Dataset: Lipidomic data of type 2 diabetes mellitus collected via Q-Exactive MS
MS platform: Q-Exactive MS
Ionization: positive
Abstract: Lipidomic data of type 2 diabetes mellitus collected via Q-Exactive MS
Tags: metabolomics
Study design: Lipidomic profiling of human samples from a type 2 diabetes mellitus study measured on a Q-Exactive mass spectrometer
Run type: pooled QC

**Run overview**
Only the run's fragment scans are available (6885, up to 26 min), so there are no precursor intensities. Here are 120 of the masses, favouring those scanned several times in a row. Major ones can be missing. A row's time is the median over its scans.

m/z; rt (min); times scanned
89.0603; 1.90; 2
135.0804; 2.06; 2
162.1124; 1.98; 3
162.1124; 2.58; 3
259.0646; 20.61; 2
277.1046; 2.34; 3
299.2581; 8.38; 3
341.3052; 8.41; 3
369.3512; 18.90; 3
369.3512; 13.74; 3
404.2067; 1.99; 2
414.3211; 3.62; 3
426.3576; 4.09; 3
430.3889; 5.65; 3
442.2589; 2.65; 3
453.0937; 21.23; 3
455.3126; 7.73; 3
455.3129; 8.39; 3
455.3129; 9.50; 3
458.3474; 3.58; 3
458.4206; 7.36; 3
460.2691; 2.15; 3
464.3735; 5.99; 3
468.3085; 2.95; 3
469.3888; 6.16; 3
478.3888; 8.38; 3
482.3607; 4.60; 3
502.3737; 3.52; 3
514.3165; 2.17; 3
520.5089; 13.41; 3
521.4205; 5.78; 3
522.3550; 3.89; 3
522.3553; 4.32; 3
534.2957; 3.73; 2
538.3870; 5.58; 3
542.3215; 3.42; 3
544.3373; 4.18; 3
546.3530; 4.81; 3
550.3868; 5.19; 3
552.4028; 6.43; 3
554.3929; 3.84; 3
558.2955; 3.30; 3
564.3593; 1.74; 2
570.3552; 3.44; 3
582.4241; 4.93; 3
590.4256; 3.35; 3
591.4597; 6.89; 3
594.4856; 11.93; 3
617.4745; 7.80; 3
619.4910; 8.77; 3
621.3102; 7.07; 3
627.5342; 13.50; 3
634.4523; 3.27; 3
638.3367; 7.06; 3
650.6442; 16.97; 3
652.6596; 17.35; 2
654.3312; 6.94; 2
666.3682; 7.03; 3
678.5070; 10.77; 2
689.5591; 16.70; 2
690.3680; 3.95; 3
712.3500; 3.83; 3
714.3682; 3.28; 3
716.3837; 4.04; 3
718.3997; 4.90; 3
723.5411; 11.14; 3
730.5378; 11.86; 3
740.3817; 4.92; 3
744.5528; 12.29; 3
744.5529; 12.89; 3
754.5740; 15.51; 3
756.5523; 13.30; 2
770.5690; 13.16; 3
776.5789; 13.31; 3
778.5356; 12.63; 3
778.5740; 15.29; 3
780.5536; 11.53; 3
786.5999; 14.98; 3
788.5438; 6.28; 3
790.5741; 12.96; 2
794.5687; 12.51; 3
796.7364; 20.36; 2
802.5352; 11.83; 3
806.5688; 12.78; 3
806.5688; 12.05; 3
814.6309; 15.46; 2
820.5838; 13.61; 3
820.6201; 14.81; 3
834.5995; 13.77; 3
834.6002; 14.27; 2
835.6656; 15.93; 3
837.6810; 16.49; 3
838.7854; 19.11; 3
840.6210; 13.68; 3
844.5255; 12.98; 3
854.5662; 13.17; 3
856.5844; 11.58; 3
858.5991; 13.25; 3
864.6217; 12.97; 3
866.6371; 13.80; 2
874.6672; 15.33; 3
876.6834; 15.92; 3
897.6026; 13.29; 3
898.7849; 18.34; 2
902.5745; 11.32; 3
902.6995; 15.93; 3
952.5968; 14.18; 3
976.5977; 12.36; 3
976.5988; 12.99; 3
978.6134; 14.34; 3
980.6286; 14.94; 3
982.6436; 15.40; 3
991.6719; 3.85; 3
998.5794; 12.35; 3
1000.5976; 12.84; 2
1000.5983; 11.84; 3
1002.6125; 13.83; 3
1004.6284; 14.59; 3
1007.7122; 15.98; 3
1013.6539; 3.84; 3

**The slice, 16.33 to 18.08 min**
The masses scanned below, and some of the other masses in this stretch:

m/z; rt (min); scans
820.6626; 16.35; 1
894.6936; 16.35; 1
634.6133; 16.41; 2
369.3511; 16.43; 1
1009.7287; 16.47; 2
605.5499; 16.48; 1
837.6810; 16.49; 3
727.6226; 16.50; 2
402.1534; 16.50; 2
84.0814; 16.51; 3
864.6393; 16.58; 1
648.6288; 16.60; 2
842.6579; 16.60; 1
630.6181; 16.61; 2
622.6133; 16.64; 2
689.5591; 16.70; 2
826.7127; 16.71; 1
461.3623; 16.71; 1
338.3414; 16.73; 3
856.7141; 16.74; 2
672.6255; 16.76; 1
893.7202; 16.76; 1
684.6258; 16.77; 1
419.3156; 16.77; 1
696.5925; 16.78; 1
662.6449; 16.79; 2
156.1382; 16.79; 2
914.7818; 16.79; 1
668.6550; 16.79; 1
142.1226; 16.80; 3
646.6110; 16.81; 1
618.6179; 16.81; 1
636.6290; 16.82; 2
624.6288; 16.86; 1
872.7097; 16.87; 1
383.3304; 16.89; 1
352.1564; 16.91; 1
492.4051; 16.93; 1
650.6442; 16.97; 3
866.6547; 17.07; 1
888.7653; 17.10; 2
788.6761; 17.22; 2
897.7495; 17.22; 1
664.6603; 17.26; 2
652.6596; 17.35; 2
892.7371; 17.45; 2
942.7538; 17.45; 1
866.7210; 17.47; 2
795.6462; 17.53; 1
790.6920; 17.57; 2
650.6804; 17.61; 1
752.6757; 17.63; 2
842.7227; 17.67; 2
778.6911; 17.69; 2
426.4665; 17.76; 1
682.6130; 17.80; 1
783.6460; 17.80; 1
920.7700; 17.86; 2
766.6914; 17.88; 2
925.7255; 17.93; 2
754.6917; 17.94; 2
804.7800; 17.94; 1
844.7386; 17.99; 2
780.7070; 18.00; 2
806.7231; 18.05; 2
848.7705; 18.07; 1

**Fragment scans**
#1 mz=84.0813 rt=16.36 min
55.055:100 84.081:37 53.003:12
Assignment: Ion formula probably C5H10N+.
Peaks:
  55.055 C4H7+ loss of CH3N
  84.081 C5H10N+ precursor

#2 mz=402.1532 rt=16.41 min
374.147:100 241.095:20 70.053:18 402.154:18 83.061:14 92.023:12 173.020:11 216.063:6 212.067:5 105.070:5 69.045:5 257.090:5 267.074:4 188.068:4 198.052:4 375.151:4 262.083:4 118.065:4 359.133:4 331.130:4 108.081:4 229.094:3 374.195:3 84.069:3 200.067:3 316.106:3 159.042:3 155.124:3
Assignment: Small ions: 105.070 C8H9+, 83.061 C4H7N2+, 69.045 C3H5N2+.

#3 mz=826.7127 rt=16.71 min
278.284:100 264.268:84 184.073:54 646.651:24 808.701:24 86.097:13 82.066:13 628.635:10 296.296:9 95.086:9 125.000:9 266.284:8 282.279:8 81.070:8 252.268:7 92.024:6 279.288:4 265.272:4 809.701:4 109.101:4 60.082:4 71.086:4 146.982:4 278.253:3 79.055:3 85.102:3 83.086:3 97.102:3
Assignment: Lipid: HexCer 43:1;O2 (C49H95NO8, [M+H]+). Sum composition; the individual chains are not resolved.
Peaks:
  81.070 C6H9+
  82.066 C5H8N+
  95.086 C7H11+
  282.279 C18H36NO+
  296.296 C19H38NO+
  646.651 C43H84NO2+

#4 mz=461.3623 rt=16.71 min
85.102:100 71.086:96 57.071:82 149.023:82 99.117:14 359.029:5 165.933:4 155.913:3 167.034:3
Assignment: Tentatively CC(C)CCCCCCCCOC(=O)c1ccccc1C(=O)OCCCCCCCC(C)C or a related isomer (C29H48O4, [M+H]+). Likely class: Benzene and substituted derivatives.
Structure candidates for C29H48O4 [M+H]+, most likely first:
  CC(C)CCCCCCCCOC(=O)c1ccccc1C(=O)OCCCCCCCC(C)C, p=16%
  1-O-decyl 2-O-undecyl benzene-1,2-dicarboxylate, CCCCCCCCCCCOC(=O)c1ccccc1C(=O)OCCCCCCCCCC, p=8%
  CC(C)CCCCCCCCCCOC(=O)c1ccccc1C(=O)OCCCCCC(C)C, p=5%
  1-O-decyl 2-O-(9-methyldecyl) benzene-1,2-dicarboxylate, CCCCCCCCCCOC(=O)c1ccccc1C(=O)OCCCCCCCCC(C)C, p=4%
  2-O-(8-methylnonyl) 1-O-undecyl benzene-1,2-dicarboxylate, CCCCCCCCCCCOC(=O)c1ccccc1C(=O)OCCCCCCCC(C)C, p=3%
  not listed, p=64%
Peaks:
  57.071 C4H9+
  71.086 C5H11+
  85.102 C6H13+
  99.117 C7H15+
  149.023 C8H5O3+

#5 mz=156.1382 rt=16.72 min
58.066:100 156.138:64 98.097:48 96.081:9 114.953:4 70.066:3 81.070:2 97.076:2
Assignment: Tentatively Triacetonamine, CC1(C)CC(=O)CC(C)(C)N1 (C9H17NO, [M+H]+).
Structure candidates for C9H17NO [M+H]+, most likely first:
  Triacetonamine, CC1(C)CC(=O)CC(C)(C)N1, p=66%
  not listed, p=34%
Peaks:
  58.066 C3H8N+ loss of C6H10O
  96.081 C6H10N+ loss of C3H8O
  98.097 C6H12N+ loss of C3H6O
  156.138 C9H18NO+ precursor

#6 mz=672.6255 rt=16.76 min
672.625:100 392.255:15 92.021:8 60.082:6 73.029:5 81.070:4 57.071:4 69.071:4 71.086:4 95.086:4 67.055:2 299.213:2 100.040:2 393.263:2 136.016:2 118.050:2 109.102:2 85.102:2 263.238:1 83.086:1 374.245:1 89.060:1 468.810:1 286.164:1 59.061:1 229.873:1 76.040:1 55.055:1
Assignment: Ion formula C42H83NNaO3+; adduct and structure open. Likely class: Sphingolipids. Another ion of the same compound would help confirm this.
Peaks:
  55.055 C4H7+
  57.071 C4H9+
  60.082 C3H10N+
  67.055 C5H7+
  69.071 C5H9+
  71.086 C5H11+
  73.029 C3H5O2+
  76.040 C2H6NO2+
  81.070 C6H9+
  83.086 C6H11+
  85.102 C6H13+
  95.086 C7H11+
  100.040 C4H6NO2+
  109.102 C8H13+
  118.050 C4H8NO3+
  263.238 C18H31O+
  672.625 C42H83NNaO3+ precursor

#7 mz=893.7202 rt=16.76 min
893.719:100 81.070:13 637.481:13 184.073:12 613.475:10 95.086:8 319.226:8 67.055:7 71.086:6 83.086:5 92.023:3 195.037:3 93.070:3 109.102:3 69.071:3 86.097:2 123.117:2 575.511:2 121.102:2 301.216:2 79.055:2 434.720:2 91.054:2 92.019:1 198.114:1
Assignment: Small ions: 123.117 C9H15+, 121.102 C9H13+, 109.102 C8H13+, 95.086 C7H11+, 93.070 C7H9+, 91.054 C7H7+, 86.097 C5H12N+, 83.086 C6H11+, 81.070 C6H9+, 79.055 C6H7+, 71.086 C5H11+, 69.071 C5H9+, 67.055 C5H7+.

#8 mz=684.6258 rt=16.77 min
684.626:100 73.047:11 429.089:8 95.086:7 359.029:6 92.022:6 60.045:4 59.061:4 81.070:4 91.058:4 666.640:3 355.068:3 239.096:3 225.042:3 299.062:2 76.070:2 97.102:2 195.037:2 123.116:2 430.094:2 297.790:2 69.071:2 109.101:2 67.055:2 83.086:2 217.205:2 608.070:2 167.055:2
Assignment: Ion formula C43H83NNaO3+; adduct and structure open. Another ion of the same compound would help confirm this.

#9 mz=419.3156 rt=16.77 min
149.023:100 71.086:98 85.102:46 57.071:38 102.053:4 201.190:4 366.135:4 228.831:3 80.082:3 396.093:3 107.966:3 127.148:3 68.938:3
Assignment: Likely formula C26H42O4 ([M+H]+, ion C26H43O4+). Likely class: Benzene and substituted derivatives.
Peaks:
  57.071 C4H9+
  71.086 C5H11+
  85.102 C6H13+
  149.023 C8H5O3+

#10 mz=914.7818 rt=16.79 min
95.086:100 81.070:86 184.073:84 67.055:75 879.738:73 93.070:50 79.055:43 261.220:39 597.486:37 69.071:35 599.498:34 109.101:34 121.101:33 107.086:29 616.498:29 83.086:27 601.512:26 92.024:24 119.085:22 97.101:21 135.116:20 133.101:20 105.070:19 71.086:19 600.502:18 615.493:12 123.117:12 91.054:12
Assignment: Small ions: 123.117 C9H15+, 121.101 C9H13+, 119.085 C9H11+, 109.101 C8H13+, 107.086 C8H11+, 105.070 C8H9+, 97.101 C7H13+, 95.086 C7H11+, 93.070 C7H9+, 92.024 C4H2N3+, 91.054 C7H7+, 83.086 C6H11+, 81.070 C6H9+, 79.055 C6H7+, 71.086 C5H11+, 67.055 C5H7+. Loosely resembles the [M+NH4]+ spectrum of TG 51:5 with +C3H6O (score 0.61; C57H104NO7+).

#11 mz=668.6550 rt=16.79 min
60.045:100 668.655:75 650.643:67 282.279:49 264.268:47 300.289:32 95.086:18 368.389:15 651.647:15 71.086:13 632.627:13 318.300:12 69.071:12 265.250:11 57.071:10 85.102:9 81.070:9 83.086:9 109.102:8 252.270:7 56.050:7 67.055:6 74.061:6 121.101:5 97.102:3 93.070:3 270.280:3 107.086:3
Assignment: Probably Cer 42:0;O3, C42H85NO4, as [M+H]+.

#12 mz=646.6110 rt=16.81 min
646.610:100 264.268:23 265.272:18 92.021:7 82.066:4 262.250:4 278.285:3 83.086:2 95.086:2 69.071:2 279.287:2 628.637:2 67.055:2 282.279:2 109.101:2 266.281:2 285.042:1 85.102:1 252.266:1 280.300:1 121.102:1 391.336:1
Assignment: Ion formula probably C40H81NNaO3+. Another ion of the same compound would help confirm this.

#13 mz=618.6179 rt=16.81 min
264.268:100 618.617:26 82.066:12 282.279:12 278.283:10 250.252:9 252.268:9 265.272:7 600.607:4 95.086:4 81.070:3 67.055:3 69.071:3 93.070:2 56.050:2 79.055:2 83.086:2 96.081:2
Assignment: Ion formula C41H80NO2+; adduct and structure open.

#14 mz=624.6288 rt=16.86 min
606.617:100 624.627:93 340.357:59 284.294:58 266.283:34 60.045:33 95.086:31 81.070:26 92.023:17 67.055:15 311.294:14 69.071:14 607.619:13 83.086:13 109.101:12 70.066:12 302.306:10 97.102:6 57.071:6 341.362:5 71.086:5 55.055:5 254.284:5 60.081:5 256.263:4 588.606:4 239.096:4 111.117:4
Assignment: Small ions: 109.101 C8H13+, 97.102 C7H13+, 95.086 C7H11+, 83.086 C6H11+, 81.070 C6H9+, 71.086 C5H11+, 70.066 C4H8N+, 69.071 C5H9+, 67.055 C5H7+, 60.045 C2H6NO+.

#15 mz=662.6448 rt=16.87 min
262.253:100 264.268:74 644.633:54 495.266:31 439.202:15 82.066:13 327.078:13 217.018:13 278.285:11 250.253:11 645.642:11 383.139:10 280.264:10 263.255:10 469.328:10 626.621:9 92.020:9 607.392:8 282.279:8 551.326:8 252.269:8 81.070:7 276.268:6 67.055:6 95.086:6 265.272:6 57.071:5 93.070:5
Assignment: Fragments are those of a ceramide. Mass fits Cer 43:2;O2, C43H83NO3, as [M+H]+. Sum composition; the individual chains are not resolved.
Peaks:
  57.071 C4H9+
  67.055 C5H7+
  81.070 C6H9+
  82.066 C5H8N+
  93.070 C7H9+
  95.086 C7H11+
  250.253 C17H32N+
  252.269 C17H34N+
  264.268 C18H34N+
  278.285 C19H36N+
  280.264 C18H34NO+

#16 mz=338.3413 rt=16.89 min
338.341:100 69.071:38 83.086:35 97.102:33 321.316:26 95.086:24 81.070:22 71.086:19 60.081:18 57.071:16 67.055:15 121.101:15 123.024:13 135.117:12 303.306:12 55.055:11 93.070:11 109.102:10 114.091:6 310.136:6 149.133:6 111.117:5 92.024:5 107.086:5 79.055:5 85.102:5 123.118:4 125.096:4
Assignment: Likely formula C22H43NO ([M+H]+, ion C22H44NO+).
Peaks:
  55.055 C4H7+
  57.071 C4H9+
  60.081 C3H10N+
  67.055 C5H7+
  69.071 C5H9+
  71.086 C5H11+
  79.055 C6H7+
  81.070 C6H9+
  83.086 C6H11+
  85.102 C6H13+
  93.070 C7H9+
  95.086 C7H11+
  97.102 C7H13+
  107.086 C8H11+
  109.102 C8H13+
  111.117 C8H15+
  114.091 C6H12NO+
  121.101 C9H13+
  123.118 C9H15+
  125.096 C8H13O+
  135.117 C10H15+
  149.133 C11H17+
  303.306 C22H39+ loss of H2O + NH3
  321.316 C22H41O+ loss of NH3
  338.341 C22H44NO+ precursor

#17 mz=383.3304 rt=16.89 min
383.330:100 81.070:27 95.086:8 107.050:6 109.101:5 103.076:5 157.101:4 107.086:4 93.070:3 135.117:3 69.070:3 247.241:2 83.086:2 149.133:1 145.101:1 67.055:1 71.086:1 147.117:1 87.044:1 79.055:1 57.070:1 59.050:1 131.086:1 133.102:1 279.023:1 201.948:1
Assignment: Tentatively 3,5-cholestadien-7-one, CC(C)CCCC(C)C1CCC2C3C(=O)C=C4C=CCCC4(C)C3CCC12C or a related isomer (C27H42O, [M+H]+). Likely class: Steroids and steroid derivatives.
Structure candidates for C27H42O [M+H]+, most likely first:
  3,5-cholestadien-7-one, CC(C)CCCC(C)C1CCC2C3C(=O)C=C4C=CCCC4(C)C3CCC12C, p=41%
  CC(C)CCCC(C)C1CCC2C3=CC=C4CC(=O)CCC4(C)C3CCC21C, p=20%
  CC(C)CCCC(C)C1CCC2C3=CC(=O)C4CC=CCC4(C)C3CCC21C, p=6%
  not listed, p=33%
Peaks:
  57.070 C4H9+
  59.050 C3H7O+
  67.055 C5H7+
  69.070 C5H9+
  71.086 C5H11+
  79.055 C6H7+
  81.070 C6H9+
  83.086 C6H11+
  93.070 C7H9+
  95.086 C7H11+
  107.050 C7H7O+
  107.086 C8H11+
  109.101 C8H13+
  135.117 C10H15+
  145.101 C11H13+
  147.117 C11H15+
  149.133 C11H17+
  157.101 C12H13+
  383.330 C27H43O+ precursor

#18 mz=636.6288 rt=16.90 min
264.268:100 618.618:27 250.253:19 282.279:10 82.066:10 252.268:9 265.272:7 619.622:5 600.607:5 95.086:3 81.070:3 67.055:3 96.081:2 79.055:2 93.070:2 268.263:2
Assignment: Level 3: Cer 18:1;O2/23:0 | C41H81NO3 | [M+H]+.
Peaks:
  82.066 C5H8N+

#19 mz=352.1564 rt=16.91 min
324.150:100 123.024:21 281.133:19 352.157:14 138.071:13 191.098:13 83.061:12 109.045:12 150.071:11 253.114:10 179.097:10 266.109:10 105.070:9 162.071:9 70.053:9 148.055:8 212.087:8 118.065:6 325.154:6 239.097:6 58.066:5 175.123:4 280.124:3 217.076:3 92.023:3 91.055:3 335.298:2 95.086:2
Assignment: Small ions: 118.065 C8H8N+, 105.070 C8H9+, 83.061 C4H7N2+.

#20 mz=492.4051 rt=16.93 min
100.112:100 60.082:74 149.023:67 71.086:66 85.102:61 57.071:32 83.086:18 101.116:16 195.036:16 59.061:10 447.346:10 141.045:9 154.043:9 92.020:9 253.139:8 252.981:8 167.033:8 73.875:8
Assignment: Ion formula probably C30H54NO4+. A better scan would help confirm this.
Peaks:
  57.071 C4H9+
  71.086 C5H11+
  83.086 C6H11+
  85.102 C6H13+
  149.023 C8H5O3+
  167.033 C8H7O4+

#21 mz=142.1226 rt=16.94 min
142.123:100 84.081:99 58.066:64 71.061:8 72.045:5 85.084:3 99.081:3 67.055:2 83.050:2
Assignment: Likely formula C8H15NO ([M+H]+, ion C8H16NO+).
Peaks:
  58.066 C3H8N+ loss of C5H8O
  72.045 C3H6NO+ loss of C5H10
  84.081 C5H10N+ loss of C3H6O
  142.123 C8H16NO+ precursor

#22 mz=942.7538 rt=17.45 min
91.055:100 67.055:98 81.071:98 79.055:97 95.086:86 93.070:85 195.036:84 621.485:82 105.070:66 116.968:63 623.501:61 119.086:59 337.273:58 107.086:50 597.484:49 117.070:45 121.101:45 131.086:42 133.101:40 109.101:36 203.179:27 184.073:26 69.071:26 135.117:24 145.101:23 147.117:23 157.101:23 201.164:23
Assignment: Likely formula C61H96O6 ([M+NH4]+, ion C61H100NO6+). Likely class: Glycerolipids.
Peaks:
  67.055 C5H7+
  69.071 C5H9+
  79.055 C6H7+
  81.071 C6H9+
  91.055 C7H7+
  93.070 C7H9+
  95.086 C7H11+
  105.070 C8H9+
  107.086 C8H11+
  109.101 C8H13+
  117.070 C9H9+
  119.086 C9H11+
  121.101 C9H13+
  131.086 C10H11+
  133.101 C10H13+
  135.117 C10H15+
  145.101 C11H13+
  147.117 C11H15+
  157.101 C12H13+
  201.164 C15H21+
  203.179 C15H23+

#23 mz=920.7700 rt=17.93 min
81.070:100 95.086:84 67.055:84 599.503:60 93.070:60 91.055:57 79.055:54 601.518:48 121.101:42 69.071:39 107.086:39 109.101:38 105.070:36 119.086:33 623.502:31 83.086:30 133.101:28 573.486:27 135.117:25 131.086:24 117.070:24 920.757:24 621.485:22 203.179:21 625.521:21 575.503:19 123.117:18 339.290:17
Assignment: [M+NH4]+ of TG 56:8, C59H98O6 (rule-based lipid annotation). Only the total of carbons and double bonds is known.
Peaks:
  67.055 C5H7+
  69.071 C5H9+
  79.055 C6H7+
  81.070 C6H9+
  83.086 C6H11+
  91.055 C7H7+
  93.070 C7H9+
  95.086 C7H11+
  105.070 C8H9+
  107.086 C8H11+
  109.101 C8H13+
  117.070 C9H9+
  119.086 C9H11+
  121.101 C9H13+
  123.117 C9H15+
  131.086 C10H11+
  133.101 C10H13+
  135.117 C10H15+
  203.179 C15H23+
  339.290 C21H39O3+
  625.521 C41H69O4+

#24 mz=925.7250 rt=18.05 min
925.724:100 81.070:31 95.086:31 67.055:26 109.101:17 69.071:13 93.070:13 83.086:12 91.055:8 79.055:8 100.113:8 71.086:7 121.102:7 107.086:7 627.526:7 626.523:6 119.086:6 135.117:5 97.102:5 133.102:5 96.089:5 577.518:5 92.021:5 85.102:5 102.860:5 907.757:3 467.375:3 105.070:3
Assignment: Elutes with scan 23, and together they fit one molecule, C59H98O6, as [M+NH4]+ there and [M+Na]+ here. The ion is then C59H98NaO6+.
Peaks:
  67.055 C5H7+
  69.071 C5H9+
  71.086 C5H11+
  79.055 C6H7+
  81.070 C6H9+
  83.086 C6H11+
  85.102 C6H13+
  91.055 C7H7+
  93.070 C7H9+
  95.086 C7H11+
  97.102 C7H13+
  105.070 C8H9+
  107.086 C8H11+
  109.101 C8H13+
  119.086 C9H11+
  121.102 C9H13+
  133.102 C10H13+
  135.117 C10H15+
  467.375 C28H51O5+
  577.518 C35H70NaO4+
  925.724 C59H98NaO6+ precursor

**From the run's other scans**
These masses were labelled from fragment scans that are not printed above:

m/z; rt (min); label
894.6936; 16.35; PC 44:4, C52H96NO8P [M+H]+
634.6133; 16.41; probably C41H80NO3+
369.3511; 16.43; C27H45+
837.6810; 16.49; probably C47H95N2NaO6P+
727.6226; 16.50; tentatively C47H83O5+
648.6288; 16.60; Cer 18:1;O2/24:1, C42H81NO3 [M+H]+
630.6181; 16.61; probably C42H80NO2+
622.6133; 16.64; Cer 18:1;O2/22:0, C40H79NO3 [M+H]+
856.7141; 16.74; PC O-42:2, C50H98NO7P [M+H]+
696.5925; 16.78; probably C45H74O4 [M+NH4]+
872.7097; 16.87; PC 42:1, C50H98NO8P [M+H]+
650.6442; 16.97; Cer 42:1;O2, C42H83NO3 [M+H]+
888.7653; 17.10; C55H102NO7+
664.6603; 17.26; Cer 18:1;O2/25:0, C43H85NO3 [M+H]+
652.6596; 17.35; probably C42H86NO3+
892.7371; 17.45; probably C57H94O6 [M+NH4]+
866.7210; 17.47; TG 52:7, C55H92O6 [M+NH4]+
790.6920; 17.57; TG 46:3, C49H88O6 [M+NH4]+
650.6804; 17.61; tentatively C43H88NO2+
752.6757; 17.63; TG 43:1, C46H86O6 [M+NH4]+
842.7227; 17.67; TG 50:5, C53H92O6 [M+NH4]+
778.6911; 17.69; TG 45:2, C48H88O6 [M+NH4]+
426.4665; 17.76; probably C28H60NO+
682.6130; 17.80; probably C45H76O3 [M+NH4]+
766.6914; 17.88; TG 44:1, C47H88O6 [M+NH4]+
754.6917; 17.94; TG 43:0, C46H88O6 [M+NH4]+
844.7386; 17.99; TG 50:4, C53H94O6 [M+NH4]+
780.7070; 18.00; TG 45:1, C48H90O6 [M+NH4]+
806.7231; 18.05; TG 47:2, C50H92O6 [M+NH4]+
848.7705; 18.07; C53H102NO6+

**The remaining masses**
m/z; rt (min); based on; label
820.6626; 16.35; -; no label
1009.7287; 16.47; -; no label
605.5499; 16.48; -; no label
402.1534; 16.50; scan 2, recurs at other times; no label (perhaps background, or a peak's tail)
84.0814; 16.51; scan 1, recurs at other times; tentatively C5H10N+ (perhaps background, or a peak's tail)
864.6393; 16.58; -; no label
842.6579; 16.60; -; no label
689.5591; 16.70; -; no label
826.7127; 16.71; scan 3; HexCer 43:1;O2, C49H95NO8 [M+H]+
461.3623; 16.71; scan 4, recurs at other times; tentatively CC(C)CCCCCCCCOC(=O)c1ccccc1C(=O)OCCCCCCCC(C)C or an isomer, C29H48O4 [M+H]+, usually a lab contaminant (perhaps background, or a peak's tail)
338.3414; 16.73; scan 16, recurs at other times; probably C22H43NO [M+H]+ (perhaps background, or a peak's tail)
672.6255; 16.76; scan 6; probably C42H83NNaO3+
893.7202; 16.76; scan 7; no label
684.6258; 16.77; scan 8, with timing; probably [M+Na]+ of the molecule that gives 662.6449 (Cer 43:2;O2)
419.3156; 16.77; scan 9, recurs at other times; probably C26H42O4 [M+H]+ (perhaps background, or a peak's tail)
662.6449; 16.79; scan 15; Cer 43:2;O2, C43H83NO3 [M+H]+
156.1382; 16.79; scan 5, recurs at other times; tentatively Triacetonamine, C9H17NO [M+H]+, usually a lab contaminant (perhaps background, or a peak's tail)
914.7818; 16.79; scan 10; no label
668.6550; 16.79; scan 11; likely Cer 42:0;O3, C42H85NO4 [M+H]+
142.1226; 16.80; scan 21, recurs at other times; probably C8H15NO [M+H]+ (perhaps background, or a peak's tail)
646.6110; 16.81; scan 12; tentatively C40H81NNaO3+
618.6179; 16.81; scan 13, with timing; probably [M+H-H2O]+ of the molecule that gives 636.6290 (Cer 18:1;O2/23:0)
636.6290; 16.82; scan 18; Cer 18:1;O2/23:0, C41H81NO3 [M+H]+
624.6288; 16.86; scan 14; no label
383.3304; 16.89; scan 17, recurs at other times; tentatively 3,5-cholestadien-7-one or an isomer, C27H42O [M+H]+ (perhaps background, or a peak's tail)
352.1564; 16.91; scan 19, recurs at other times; no label (perhaps background, or a peak's tail)
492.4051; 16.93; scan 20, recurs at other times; tentatively C30H54NO4+ (perhaps background, or a peak's tail)
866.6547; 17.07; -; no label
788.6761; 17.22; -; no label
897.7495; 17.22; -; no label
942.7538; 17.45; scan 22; probably C61H96O6 [M+NH4]+
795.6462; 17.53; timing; probably [M+Na]+ of the molecule that gives 790.6920 (TG 46:3)
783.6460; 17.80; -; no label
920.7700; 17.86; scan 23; TG 56:8, C59H98O6 [M+NH4]+
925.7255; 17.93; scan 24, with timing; probably [M+Na]+ of the molecule that gives 920.7700 (TG 56:8)
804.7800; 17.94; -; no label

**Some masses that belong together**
- At 16.79 min, 2 masses probably come from one molecule, Cer 43:2;O2 (C43H83NO3): 662.6449 [M+H]+ and 684.6258 [M+Na]+.
- At 16.82 min, 2 masses probably come from one molecule, Cer 18:1;O2/23:0 (C41H81NO3): 636.6290 [M+H]+ and 618.6179 [M+H-H2O]+.
- At 17.57 min, 2 masses probably come from one molecule, TG 46:3 (C49H88O6): 790.6920 [M+NH4]+ and 795.6462 [M+Na]+.
- At 17.86 min, 2 masses probably come from one molecule, TG 56:8 (C59H98O6): 920.7700 [M+NH4]+ and 925.7255 [M+Na]+.